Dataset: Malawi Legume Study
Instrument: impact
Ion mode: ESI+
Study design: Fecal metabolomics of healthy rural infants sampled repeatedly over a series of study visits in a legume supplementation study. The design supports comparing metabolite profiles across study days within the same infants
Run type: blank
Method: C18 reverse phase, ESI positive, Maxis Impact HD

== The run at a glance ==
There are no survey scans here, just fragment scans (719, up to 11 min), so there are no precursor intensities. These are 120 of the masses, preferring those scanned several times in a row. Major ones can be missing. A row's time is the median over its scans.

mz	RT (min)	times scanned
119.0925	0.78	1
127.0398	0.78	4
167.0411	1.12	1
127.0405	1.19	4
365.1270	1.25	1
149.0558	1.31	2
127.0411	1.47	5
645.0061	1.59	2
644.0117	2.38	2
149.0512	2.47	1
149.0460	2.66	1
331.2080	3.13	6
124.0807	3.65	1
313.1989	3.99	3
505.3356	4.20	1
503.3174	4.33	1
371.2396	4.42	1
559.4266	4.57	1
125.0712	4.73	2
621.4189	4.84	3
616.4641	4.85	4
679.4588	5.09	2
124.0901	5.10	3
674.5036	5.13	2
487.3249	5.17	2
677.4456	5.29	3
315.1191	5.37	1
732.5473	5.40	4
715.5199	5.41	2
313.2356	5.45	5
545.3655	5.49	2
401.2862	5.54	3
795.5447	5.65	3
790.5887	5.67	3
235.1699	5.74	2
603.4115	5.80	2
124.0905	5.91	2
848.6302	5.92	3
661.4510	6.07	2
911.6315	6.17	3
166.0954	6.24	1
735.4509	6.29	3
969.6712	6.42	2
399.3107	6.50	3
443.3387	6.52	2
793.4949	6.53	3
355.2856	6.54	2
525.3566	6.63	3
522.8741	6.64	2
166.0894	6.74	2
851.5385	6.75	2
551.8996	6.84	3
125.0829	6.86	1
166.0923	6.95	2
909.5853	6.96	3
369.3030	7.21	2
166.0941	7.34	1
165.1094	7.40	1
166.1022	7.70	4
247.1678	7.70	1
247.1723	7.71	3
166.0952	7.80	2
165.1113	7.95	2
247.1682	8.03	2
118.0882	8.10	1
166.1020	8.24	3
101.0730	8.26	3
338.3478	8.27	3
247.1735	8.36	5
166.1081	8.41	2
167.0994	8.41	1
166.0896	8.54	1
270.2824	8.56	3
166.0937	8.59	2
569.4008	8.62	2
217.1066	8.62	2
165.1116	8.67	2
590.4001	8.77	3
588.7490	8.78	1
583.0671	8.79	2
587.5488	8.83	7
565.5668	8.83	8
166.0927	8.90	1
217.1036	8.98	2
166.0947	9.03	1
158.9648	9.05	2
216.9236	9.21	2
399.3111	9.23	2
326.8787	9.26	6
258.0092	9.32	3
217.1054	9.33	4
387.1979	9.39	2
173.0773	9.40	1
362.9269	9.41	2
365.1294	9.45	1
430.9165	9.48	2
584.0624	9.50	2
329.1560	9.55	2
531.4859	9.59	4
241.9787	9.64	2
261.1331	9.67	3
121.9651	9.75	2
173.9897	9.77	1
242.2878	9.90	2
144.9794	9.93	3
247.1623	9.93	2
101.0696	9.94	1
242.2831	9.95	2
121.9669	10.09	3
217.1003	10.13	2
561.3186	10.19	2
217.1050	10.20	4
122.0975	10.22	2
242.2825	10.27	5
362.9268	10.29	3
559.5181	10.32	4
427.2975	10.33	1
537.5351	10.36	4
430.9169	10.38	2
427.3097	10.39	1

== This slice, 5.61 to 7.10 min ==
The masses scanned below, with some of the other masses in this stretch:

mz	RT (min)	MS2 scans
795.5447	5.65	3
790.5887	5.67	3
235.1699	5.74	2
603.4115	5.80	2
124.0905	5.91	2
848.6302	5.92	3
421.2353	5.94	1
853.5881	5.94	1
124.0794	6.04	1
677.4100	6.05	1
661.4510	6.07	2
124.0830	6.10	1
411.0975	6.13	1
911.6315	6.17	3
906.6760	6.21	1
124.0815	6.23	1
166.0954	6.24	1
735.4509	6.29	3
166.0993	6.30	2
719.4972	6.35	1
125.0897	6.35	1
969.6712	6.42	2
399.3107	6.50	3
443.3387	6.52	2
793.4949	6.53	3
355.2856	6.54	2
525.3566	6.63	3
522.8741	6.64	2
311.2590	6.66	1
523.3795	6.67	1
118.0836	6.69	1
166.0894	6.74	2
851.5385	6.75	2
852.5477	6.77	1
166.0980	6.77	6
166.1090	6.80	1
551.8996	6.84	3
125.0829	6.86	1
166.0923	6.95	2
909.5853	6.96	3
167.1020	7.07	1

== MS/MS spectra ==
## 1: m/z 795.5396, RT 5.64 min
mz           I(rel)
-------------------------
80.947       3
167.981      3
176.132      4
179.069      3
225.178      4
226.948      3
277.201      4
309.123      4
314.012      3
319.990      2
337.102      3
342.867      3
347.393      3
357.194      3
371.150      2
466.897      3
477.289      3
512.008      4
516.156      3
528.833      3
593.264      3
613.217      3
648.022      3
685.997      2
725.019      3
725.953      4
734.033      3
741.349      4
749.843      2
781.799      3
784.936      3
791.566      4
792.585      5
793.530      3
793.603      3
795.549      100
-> Ion formula probably C39H80NaO14+. This ion alone may not settle the call.

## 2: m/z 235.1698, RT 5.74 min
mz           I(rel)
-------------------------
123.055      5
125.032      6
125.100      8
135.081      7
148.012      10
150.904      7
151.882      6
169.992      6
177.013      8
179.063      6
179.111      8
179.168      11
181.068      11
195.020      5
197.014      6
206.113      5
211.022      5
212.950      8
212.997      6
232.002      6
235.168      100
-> Ion formula probably C15H23O2+. A better scan would help confirm this.

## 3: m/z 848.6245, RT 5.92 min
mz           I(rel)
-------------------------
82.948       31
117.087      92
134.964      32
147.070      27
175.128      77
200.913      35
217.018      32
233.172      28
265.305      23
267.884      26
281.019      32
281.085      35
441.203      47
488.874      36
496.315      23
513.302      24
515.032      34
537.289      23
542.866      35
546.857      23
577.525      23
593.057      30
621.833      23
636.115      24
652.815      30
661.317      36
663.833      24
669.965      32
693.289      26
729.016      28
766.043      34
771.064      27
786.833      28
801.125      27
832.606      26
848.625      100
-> Ion formula probably C42H90NO15+. This ion alone may not settle the call. Some main peaks are unassigned, so the spectrum may be mixed.

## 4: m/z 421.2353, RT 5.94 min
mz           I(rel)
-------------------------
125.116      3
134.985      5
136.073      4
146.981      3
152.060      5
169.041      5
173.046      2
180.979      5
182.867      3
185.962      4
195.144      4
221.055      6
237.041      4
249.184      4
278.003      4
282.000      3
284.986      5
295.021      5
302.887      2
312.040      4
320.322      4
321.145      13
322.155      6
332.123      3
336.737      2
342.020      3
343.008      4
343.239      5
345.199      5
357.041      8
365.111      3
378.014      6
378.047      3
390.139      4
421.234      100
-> Ion formula C18H39NaO7P+; adduct and structure open. A better scan would help confirm this.

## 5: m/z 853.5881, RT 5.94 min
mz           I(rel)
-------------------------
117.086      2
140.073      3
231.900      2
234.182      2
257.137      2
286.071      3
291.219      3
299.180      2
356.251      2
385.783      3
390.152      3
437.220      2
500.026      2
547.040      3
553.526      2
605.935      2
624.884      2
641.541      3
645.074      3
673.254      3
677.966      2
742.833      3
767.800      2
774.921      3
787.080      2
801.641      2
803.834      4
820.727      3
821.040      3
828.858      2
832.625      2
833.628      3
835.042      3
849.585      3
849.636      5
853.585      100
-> Ion formula C42H86NaO15+; adduct and structure open. This ion alone may not settle the call.

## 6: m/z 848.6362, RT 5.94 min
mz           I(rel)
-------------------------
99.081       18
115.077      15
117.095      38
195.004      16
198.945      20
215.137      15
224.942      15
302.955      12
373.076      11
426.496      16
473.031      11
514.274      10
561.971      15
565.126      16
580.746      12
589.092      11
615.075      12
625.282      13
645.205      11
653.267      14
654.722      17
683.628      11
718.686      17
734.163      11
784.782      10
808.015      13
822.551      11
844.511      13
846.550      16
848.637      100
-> Ion formula probably C42H90NO15+. This ion alone may not settle the call. Some main peaks are unassigned, so the spectrum may be mixed.

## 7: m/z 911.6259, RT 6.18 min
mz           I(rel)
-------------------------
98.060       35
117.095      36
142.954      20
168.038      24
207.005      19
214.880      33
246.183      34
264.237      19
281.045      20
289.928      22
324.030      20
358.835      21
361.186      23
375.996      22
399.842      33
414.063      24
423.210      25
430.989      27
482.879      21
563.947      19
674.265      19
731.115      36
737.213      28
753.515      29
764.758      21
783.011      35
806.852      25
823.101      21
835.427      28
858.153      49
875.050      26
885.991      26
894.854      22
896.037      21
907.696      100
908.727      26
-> Ion formula C45H92NaO16+; adduct and structure open. This ion alone may not settle the call.

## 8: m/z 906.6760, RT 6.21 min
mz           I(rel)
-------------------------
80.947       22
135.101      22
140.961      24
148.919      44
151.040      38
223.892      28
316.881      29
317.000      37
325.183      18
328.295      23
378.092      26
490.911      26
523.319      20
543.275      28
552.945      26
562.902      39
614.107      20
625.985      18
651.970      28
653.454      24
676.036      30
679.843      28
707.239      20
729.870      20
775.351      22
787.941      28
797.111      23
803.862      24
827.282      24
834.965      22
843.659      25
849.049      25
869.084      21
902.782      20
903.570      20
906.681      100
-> Ion formula probably C45H96NO16+. This ion alone may not settle the call. Some main peaks are unassigned, so the spectrum may be mixed.

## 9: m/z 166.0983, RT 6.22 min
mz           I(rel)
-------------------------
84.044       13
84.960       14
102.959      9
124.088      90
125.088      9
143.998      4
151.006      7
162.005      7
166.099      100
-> Likely formula C8H11N3O ([M+H]+, ion C8H12N3O+). A better scan would help confirm this.
Peak assignments: 166.099 precursor; 124.088 C6H10N3+ (loss of C2H2O); 84.044 C4H6NO+ (loss of C4H6N2)
Ranked candidates for C8H11N3O [M+H]+: N-(4,6-dimethylpyrimidin-2-yl)acetamide, CC(=O)Nc1nc(C)cc(C)n1 27%; none of these 73%

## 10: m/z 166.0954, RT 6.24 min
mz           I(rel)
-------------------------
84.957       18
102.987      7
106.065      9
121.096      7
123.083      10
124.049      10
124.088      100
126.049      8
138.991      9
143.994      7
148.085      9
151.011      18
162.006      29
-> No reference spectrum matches. No confident formula. Low-mass fragments fit 121.096 C4H13N2O2+, 106.065 C7H8N+.

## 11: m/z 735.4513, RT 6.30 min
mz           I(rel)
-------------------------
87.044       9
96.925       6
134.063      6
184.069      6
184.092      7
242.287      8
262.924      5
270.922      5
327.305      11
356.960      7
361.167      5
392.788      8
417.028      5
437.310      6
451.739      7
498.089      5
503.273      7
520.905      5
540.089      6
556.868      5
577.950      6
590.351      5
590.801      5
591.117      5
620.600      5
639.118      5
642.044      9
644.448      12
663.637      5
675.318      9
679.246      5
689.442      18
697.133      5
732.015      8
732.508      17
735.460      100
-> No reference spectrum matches. No confident formula. Neutral losses: CH2O2 to 689.442. Low-mass fragments fit 87.044 C4H7O2+.

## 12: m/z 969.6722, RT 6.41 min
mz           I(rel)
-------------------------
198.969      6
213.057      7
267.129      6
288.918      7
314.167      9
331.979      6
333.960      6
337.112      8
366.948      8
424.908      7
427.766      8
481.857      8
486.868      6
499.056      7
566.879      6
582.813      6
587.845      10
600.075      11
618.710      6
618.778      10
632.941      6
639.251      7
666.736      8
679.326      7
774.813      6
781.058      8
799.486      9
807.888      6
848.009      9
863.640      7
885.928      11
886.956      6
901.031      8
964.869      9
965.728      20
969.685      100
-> Ion formula C48H98NaO17+; adduct and structure open. This ion alone may not settle the call.

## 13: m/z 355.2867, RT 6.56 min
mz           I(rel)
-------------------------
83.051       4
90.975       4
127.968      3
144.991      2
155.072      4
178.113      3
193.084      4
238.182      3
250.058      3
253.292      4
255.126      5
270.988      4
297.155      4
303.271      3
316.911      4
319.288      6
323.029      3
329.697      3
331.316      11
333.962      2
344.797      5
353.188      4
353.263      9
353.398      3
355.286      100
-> Ion formula probably C21H39O4+. A better scan would help confirm this.

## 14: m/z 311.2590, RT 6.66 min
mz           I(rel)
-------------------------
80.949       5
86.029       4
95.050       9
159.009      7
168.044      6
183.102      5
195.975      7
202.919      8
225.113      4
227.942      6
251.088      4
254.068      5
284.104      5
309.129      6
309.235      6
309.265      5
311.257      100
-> Ion formula probably C19H35O3+.

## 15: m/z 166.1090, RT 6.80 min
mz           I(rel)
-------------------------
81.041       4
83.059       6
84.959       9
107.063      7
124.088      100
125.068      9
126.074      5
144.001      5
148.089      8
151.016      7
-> Ion formula probably C7H12N5+. This ion alone may not settle the call.
Peak assignments: 124.088 C6H10N3+ (loss of CH2N2); 83.059 C4H7N2+ (loss of C3H5N3)

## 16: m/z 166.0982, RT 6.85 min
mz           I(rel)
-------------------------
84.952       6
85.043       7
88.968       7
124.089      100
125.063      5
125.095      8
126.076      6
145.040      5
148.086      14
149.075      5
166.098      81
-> Ion formula probably C8H12N3O+. A better scan would help confirm this.

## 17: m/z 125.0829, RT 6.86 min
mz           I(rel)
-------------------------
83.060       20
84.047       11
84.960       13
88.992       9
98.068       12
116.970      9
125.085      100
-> Ion formula probably C5H9N4+. A better scan would help confirm this.

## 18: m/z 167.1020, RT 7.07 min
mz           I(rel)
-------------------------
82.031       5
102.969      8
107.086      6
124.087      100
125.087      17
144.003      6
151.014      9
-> Likely formula C8H11N3O ([M+H]+, ion C8H12N3O+). What was isolated is the M+1 isotope of that ion.

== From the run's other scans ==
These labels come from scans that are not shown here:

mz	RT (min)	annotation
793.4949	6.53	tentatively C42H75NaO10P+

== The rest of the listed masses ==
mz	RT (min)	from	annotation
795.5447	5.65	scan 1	tentatively C39H80NaO14+
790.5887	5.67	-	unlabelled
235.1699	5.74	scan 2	tentatively C15H23O2+
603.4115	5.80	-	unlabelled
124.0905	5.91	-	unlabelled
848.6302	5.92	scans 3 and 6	tentatively C42H90NO15+ (the spectrum may be mixed)
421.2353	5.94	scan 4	probably C18H39NaO7P+
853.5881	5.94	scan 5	probably C42H86NaO15+
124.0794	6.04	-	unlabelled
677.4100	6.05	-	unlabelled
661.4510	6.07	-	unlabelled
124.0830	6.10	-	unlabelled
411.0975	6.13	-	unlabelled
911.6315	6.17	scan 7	probably C45H92NaO16+
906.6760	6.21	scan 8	tentatively C45H96NO16+ (the spectrum may be mixed)
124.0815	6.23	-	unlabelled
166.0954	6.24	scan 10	unlabelled
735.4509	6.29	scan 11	unlabelled
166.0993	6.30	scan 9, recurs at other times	probably C8H11N3O [M+H]+ (perhaps background, or a peak's tail)
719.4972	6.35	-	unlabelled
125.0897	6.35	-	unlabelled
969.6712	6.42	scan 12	probably C48H98NaO17+
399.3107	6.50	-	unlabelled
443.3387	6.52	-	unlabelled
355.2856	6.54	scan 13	tentatively C21H39O4+
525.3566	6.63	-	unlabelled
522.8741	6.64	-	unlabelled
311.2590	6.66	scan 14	tentatively C19H35O3+
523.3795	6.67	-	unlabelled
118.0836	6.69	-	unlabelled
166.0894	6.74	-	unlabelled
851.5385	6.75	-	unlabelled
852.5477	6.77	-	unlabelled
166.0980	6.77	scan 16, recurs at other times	tentatively C8H12N3O+ (perhaps background, or a peak's tail)
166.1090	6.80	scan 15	tentatively C7H12N5+
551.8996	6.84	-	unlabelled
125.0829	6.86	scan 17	tentatively C5H9N4+
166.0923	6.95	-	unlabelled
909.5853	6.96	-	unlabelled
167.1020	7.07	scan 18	perhaps an isotope peak of C8H12N3O+